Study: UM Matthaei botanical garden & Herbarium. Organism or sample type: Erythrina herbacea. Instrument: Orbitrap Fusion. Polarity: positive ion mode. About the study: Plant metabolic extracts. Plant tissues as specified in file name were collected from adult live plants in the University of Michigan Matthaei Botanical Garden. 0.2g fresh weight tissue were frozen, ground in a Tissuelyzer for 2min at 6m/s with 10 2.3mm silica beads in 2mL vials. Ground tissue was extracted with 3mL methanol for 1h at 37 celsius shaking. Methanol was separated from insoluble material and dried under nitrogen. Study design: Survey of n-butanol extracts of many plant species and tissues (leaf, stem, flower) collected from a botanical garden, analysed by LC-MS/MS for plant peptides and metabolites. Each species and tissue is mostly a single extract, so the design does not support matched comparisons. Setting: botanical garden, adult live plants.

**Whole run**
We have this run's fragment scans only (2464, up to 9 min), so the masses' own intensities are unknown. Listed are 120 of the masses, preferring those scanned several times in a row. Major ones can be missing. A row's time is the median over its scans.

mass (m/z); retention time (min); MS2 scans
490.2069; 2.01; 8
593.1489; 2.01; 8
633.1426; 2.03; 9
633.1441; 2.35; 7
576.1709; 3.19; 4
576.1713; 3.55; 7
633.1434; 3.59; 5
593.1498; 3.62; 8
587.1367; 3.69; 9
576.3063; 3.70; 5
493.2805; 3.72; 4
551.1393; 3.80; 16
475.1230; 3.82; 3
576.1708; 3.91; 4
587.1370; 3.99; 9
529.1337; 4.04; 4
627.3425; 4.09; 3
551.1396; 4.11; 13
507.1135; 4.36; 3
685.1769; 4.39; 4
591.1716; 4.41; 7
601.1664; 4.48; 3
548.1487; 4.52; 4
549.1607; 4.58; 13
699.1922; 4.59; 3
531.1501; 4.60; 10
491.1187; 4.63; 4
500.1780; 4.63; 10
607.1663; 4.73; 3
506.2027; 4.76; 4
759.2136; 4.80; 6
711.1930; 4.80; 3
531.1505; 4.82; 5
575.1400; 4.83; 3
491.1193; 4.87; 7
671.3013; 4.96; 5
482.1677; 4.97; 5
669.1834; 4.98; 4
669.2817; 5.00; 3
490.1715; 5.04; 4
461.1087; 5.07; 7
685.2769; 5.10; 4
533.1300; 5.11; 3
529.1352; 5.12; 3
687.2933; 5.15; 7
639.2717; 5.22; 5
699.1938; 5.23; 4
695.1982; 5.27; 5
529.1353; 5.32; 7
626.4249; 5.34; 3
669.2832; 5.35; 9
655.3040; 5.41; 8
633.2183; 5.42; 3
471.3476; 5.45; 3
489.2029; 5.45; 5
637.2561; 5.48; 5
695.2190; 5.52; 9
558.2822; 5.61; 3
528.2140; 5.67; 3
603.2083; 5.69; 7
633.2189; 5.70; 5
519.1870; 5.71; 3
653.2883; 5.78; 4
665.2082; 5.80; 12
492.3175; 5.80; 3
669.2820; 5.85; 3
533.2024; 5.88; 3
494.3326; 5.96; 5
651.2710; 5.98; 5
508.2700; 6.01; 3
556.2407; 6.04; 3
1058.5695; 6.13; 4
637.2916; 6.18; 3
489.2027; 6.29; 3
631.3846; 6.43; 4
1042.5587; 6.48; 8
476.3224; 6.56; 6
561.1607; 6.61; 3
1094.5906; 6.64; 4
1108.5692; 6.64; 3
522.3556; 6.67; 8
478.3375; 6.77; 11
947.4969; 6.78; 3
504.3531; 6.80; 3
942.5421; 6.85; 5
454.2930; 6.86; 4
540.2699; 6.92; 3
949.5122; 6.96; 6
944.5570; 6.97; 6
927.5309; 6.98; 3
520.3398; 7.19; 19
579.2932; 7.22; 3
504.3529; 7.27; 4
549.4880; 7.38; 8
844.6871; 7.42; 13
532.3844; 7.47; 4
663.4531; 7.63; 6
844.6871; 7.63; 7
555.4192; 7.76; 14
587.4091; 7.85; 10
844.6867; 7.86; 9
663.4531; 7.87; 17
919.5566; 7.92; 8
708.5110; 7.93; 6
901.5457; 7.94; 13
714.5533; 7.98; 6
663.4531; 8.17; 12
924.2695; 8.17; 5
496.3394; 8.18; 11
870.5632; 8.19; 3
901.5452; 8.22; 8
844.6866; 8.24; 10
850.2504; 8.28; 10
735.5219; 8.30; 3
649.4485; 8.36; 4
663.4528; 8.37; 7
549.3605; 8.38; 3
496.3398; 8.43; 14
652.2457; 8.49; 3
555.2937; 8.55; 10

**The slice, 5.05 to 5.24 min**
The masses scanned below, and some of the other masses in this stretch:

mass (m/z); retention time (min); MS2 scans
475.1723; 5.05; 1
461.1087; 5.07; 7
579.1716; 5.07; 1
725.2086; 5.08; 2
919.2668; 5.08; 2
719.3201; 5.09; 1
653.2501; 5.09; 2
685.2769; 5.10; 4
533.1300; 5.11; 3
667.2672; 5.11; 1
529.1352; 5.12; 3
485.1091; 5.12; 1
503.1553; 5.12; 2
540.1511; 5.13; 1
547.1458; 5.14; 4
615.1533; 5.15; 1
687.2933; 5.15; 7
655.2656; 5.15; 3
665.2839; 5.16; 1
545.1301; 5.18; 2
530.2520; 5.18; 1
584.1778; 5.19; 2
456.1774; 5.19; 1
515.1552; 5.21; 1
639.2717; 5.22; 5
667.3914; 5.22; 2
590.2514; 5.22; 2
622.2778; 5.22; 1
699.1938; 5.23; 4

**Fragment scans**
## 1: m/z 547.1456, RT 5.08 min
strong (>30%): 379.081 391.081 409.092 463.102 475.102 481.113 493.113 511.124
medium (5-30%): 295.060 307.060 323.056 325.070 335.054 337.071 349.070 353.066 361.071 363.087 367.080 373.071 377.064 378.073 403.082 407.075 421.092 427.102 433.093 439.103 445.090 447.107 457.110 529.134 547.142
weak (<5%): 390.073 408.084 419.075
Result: Likely formula C26H26O13 ([M+H]+, ion C26H27O13+). Likely class: Flavonoids.
Structure candidates for C26H28O14 [M+H-H2O]+, most likely first: Schaftoside, O=c1cc(-c2ccc(O)cc2)oc2c(C3OCC(O)C(O)C3O)c(O)c(C3OC(CO)C(O)C(O)C3O)c(O)c12, p=0.09 | Isoschaftoside, O=c1cc(-c2ccc(O)cc2)oc2c(C3OC(CO)C(O)C(O)C3O)c(O)c(C3OCC(O)C(O)C3O)c(O)c12, p=0.04 | none of these, p=0.87
Assigned peaks: m/z 295.060 C17H11O5+ | m/z 307.060 C18H11O5+ | m/z 323.056 C18H11O6+ | m/z 325.070 C18H13O6+ | m/z 337.071 C19H13O6+ | m/z 349.070 C20H13O6+ | m/z 353.066 C19H13O7+ | m/z 363.087 C21H15O6+ | m/z 379.081 C21H15O7+ | m/z 403.082 C23H15O7+ | m/z 409.092 C22H17O8+ | m/z 419.075 C23H15O8+ | m/z 421.092 C23H17O8+ | m/z 427.102 C22H19O9+ | m/z 433.093 C24H17O8+ | m/z 439.103 C23H19O9+ | m/z 447.107 C25H19O8+ | m/z 463.102 C25H19O9+ | m/z 475.102 C26H19O9+ | m/z 481.113 C25H21O10+ | m/z 493.113 C26H21O10+ loss of 3 H2O | m/z 511.124 C26H23O11+ loss of 2 H2O | m/z 529.134 C26H25O12+ loss of H2O | m/z 547.142 precursor

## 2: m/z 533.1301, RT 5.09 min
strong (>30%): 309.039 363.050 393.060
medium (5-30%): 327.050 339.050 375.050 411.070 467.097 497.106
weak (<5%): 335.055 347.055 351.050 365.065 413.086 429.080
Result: Best ion formula, uncertain: C25H25O13+. This scan alone may not settle the call. Much of the strong signal is not assigned to this ion.

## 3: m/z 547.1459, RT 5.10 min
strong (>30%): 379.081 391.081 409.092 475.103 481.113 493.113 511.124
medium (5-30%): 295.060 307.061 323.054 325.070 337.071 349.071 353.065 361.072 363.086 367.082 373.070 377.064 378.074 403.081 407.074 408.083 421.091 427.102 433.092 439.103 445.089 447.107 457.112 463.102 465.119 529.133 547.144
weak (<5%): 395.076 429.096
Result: Likely formula C26H26O13 ([M+H]+, ion C26H27O13+). Likely class: Flavonoids.
Structure candidates for C26H28O14 [M+H-H2O]+, most likely first: Schaftoside, O=c1cc(-c2ccc(O)cc2)oc2c(C3OCC(O)C(O)C3O)c(O)c(C3OC(CO)C(O)C(O)C3O)c(O)c12, p=0.09 | Isoschaftoside, O=c1cc(-c2ccc(O)cc2)oc2c(C3OC(CO)C(O)C(O)C3O)c(O)c(C3OCC(O)C(O)C3O)c(O)c12, p=0.04 | none of these, p=0.87
Assigned peaks: m/z 295.060 C17H11O5+ | m/z 307.061 C18H11O5+ | m/z 325.070 C18H13O6+ | m/z 337.071 C19H13O6+ | m/z 349.071 C20H13O6+ | m/z 353.065 C19H13O7+ | m/z 363.086 C21H15O6+ | m/z 367.082 C20H15O7+ | m/z 379.081 C21H15O7+ | m/z 395.076 C21H15O8+ | m/z 403.081 C23H15O7+ | m/z 409.092 C22H17O8+ | m/z 421.091 C23H17O8+ | m/z 427.102 C22H19O9+ | m/z 429.096 C25H17O7+ | m/z 433.092 C24H17O8+ | m/z 439.103 C23H19O9+ | m/z 447.107 C25H19O8+ | m/z 463.102 C25H19O9+ | m/z 465.119 C25H21O9+ | m/z 475.103 C26H19O9+ | m/z 481.113 C25H21O10+ | m/z 493.113 C26H21O10+ loss of 3 H2O | m/z 511.124 C26H23O11+ loss of 2 H2O | m/z 547.144 precursor

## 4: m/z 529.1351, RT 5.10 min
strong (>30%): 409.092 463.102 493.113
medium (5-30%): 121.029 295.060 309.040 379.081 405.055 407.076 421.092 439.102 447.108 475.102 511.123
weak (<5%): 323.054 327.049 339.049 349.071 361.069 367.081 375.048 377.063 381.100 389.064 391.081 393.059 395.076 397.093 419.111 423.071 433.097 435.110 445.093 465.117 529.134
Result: Candidate ion formulas, none certain: C26H25O12+, score 0.78. Assuming C26H25O12+: fragment formulas: 511.123 C26H23O11+, 493.113 C26H21O10+, 475.102 C26H19O9+, 463.102 C25H19O9+, 447.108 C25H19O8+, 439.102 C23H19O9+, 421.092 C23H17O8+, 409.092 C22H17O8+, 407.076 C22H15O8+, 379.081 C21H15O7+, 349.071 C20H13O6+, 309.040 C17H9O6+, 295.060 C17H11O5+, 121.029 C7H5O2+. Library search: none.

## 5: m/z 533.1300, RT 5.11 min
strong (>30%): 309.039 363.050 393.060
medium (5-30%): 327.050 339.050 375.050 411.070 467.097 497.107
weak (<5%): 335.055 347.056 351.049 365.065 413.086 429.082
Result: Best ion formula, uncertain: C25H25O13+. This scan alone may not settle the call. Much of the strong signal is not assigned to this ion.

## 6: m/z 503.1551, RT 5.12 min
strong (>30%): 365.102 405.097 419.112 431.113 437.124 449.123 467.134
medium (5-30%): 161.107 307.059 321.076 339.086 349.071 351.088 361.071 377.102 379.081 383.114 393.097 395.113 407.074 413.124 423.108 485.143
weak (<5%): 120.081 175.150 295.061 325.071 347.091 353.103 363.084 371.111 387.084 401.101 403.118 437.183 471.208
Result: Best ion formula, uncertain: C25H27O11+.
Assigned peaks: m/z 307.059 C18H11O5+ | m/z 321.076 C19H13O5+ | m/z 325.071 C18H13O6+ | m/z 339.086 C19H15O6+ | m/z 351.088 C20H15O6+ | m/z 365.102 C21H17O6+ | m/z 377.102 C22H17O6+ | m/z 383.114 C21H19O7+ | m/z 393.097 C22H17O7+ | m/z 395.113 C22H19O7+ | m/z 405.097 C23H17O7+ | m/z 413.124 C22H21O8+ loss of C3H6O3 | m/z 419.112 C24H19O7+ | m/z 423.108 C23H19O8+ | m/z 431.113 C25H19O7+ | m/z 437.124 C24H21O8+ | m/z 449.123 C25H21O8+ loss of 3 H2O | m/z 467.134 C25H23O9+ loss of 2 H2O | m/z 485.143 C25H25O10+ loss of H2O

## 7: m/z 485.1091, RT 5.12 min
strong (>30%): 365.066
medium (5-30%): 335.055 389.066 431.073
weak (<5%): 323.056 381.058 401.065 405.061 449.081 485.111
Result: Likely formula C24H20O11 ([M+H]+, ion C24H21O11+).
Assigned peaks: m/z 335.055 C19H11O6+ | m/z 365.066 C20H13O7+ | m/z 389.066 C22H13O7+ | m/z 485.111 precursor

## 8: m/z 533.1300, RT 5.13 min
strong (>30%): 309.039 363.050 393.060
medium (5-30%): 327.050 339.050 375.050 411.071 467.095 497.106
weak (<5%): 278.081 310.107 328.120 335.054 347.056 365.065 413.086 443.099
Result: Best ion formula, uncertain: C25H25O13+. This scan alone may not settle the call. Much of the strong signal is not assigned to this ion.

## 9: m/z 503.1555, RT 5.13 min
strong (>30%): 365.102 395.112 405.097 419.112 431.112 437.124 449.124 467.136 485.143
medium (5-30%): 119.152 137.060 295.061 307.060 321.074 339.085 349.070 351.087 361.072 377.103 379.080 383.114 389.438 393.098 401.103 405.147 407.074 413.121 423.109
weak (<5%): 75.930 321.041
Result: Best ion formula, uncertain: C25H27O11+.
Assigned peaks: m/z 137.060 C8H9O2+ | m/z 295.061 C17H11O5+ | m/z 307.060 C18H11O5+ | m/z 351.087 C20H15O6+ | m/z 365.102 C21H17O6+ | m/z 377.103 C22H17O6+ | m/z 393.098 C22H17O7+ | m/z 401.103 C24H17O6+ | m/z 405.097 C23H17O7+ | m/z 419.112 C24H19O7+ | m/z 423.109 C23H19O8+ | m/z 431.112 C25H19O7+ | m/z 437.124 C24H21O8+ | m/z 449.124 C25H21O8+ loss of 3 H2O

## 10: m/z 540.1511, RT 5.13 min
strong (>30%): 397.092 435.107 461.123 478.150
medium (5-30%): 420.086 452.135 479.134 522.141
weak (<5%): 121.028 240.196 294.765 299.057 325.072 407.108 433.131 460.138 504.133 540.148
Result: Candidate ion formulas, none certain: C27H26NO11+, score 0.59. Assuming C27H26NO11+: fragment formulas: 522.141 C27H24NO10+, 479.134 C26H23O9+, 478.150 C26H24NO8+, 461.123 C26H21O8+, 452.135 C24H22NO8+, 435.107 C24H19O8+, 397.092 C21H17O8+. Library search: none.

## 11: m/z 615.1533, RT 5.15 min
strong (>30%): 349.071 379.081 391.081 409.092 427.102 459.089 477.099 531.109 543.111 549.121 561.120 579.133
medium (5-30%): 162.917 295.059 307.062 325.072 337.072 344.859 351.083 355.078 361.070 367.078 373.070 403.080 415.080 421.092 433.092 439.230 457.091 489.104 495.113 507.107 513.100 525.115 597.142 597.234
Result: Mass differences fit 2 H2O to 579.133. Candidate ion formulas, none certain: C31H27N4O8S+, score 0.13. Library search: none.

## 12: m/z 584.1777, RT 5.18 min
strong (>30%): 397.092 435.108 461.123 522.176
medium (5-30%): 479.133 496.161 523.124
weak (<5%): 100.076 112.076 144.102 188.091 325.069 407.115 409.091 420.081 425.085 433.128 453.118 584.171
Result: No confident formula. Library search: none.

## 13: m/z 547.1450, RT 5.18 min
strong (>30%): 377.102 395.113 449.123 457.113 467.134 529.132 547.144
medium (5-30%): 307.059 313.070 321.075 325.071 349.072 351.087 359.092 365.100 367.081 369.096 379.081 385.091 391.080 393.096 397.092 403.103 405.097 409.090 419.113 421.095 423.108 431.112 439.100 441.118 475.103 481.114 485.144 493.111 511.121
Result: Likely formula C26H26O13 ([M+H]+, ion C26H27O13+).
Assigned peaks: m/z 321.075 C19H13O5+ | m/z 325.071 C18H13O6+ | m/z 349.072 C20H13O6+ | m/z 351.087 C20H15O6+ | m/z 367.081 C20H15O7+ | m/z 369.096 C20H17O7+ | m/z 377.102 C22H17O6+ | m/z 379.081 C21H15O7+ | m/z 385.091 C20H17O8+ | m/z 395.113 C22H19O7+ | m/z 397.092 C21H17O8+ | m/z 403.103 C20H19O9+ | m/z 405.097 C23H17O7+ | m/z 419.113 C24H19O7+ | m/z 423.108 C23H19O8+ | m/z 431.112 C25H19O7+ | m/z 441.118 C23H21O9+ | m/z 449.123 C25H21O8+ | m/z 457.113 C23H21O10+ loss of C3H6O3 | m/z 467.134 C25H23O9+ loss of CH4O4 | m/z 475.103 C26H19O9+ | m/z 481.114 C25H21O10+ | m/z 485.144 C25H25O10+ loss of CH2O3 | m/z 547.144 precursor

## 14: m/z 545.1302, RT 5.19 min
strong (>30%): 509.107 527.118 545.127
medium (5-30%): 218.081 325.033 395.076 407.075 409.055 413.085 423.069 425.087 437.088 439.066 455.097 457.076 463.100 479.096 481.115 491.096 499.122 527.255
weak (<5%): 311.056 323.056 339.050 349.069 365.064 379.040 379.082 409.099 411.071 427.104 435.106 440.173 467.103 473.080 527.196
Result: Best formula C26H15F3N8O3 as [M+H]+; not identified further.
Assigned peaks: m/z 339.050 C17H6F3N4O+ | m/z 395.076 C20H10F3N4O2+ | m/z 411.071 C20H10F3N4O3+ | m/z 413.085 C23H11F2N4O2+ | m/z 425.087 C24H10F3N5+• | m/z 437.088 C25H10F3N5+• | m/z 455.097 C23H10F3N8+ loss of C3H6O3 | m/z 479.096 C22H12F3N7O3+• | m/z 481.115 C25H12F3N8+ loss of CH2O2 + H2O | m/z 491.096 C23H12F3N7O3+• | m/z 509.107 C26H12F3N8O+ loss of 2 H2O | m/z 527.118 C26H14F3N8O2+ loss of H2O | m/z 545.127 precursor

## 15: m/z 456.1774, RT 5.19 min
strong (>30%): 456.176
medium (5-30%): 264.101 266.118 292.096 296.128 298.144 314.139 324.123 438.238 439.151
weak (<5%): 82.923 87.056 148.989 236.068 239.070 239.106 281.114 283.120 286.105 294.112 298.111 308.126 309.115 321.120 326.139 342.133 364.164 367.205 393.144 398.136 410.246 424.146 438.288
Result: Mass differences fit NH3 to 439.151. By mass alone: 87.056 C3H7N2O+. No confident formula. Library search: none.

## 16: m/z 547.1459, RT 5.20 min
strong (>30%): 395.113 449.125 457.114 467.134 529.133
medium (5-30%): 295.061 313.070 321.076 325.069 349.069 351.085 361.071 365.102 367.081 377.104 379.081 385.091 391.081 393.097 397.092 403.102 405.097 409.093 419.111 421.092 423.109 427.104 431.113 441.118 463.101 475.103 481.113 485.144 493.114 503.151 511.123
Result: Likely formula C26H26O13 ([M+H]+, ion C26H27O13+).
Assigned peaks: m/z 295.061 C17H11O5+ | m/z 321.076 C19H13O5+ | m/z 365.102 C21H17O6+ | m/z 367.081 C20H15O7+ | m/z 379.081 C21H15O7+ | m/z 385.091 C20H17O8+ | m/z 393.097 C22H17O7+ | m/z 395.113 C22H19O7+ | m/z 397.092 C21H17O8+ | m/z 403.102 C20H19O9+ | m/z 405.097 C23H17O7+ | m/z 409.093 C22H17O8+ | m/z 421.092 C23H17O8+ | m/z 423.109 C23H19O8+ | m/z 427.104 C22H19O9+ | m/z 431.113 C25H19O7+ | m/z 441.118 C23H21O9+ | m/z 457.114 C23H21O10+ loss of C3H6O3 | m/z 467.134 C25H23O9+ loss of CH4O4 | m/z 475.103 C26H19O9+ | m/z 481.113 C25H21O10+ | m/z 485.144 C25H25O10+ loss of CH2O3 | m/z 493.114 C26H21O10+ loss of 3 H2O | m/z 511.123 C26H23O11+ loss of 2 H2O | m/z 529.133 C26H25O12+ loss of H2O

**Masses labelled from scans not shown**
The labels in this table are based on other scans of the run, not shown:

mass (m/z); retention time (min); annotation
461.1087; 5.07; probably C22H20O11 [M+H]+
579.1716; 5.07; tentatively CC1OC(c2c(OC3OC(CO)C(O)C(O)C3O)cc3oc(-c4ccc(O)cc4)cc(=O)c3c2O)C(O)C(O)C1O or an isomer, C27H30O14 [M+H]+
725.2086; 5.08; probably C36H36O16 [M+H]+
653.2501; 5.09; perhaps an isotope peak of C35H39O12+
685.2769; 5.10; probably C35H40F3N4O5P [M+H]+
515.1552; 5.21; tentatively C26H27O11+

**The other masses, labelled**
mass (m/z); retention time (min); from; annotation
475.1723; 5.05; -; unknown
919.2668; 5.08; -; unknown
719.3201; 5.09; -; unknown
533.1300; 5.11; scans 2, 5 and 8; tentatively C25H25O13+ (the spectrum may be mixed)
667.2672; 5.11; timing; probably [M+H-H2O]+ of the molecule that gives 685.2769 (C35H40F3N4O5P)
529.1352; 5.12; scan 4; unknown
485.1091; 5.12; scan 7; probably C24H20O11 [M+H]+
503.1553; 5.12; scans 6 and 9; tentatively C25H27O11+
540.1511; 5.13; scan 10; unknown
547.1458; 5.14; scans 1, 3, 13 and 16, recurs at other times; probably C26H26O13 [M+H]+ (perhaps background, or a peak's tail)
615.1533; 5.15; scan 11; unknown
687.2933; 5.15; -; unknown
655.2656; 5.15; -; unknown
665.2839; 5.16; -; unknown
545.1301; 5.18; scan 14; probably C26H15F3N8O3 [M+H]+
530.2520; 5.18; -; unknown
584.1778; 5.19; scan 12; unknown
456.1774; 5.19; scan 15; unknown
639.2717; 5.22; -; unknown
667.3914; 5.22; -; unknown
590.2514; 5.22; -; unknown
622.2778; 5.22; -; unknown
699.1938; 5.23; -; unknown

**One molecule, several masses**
- At 5.10 min, 2 masses probably come from one molecule, C35H40F3N4O5P: 685.2769 [M+H]+ and 667.2672 [M+H-H2O]+.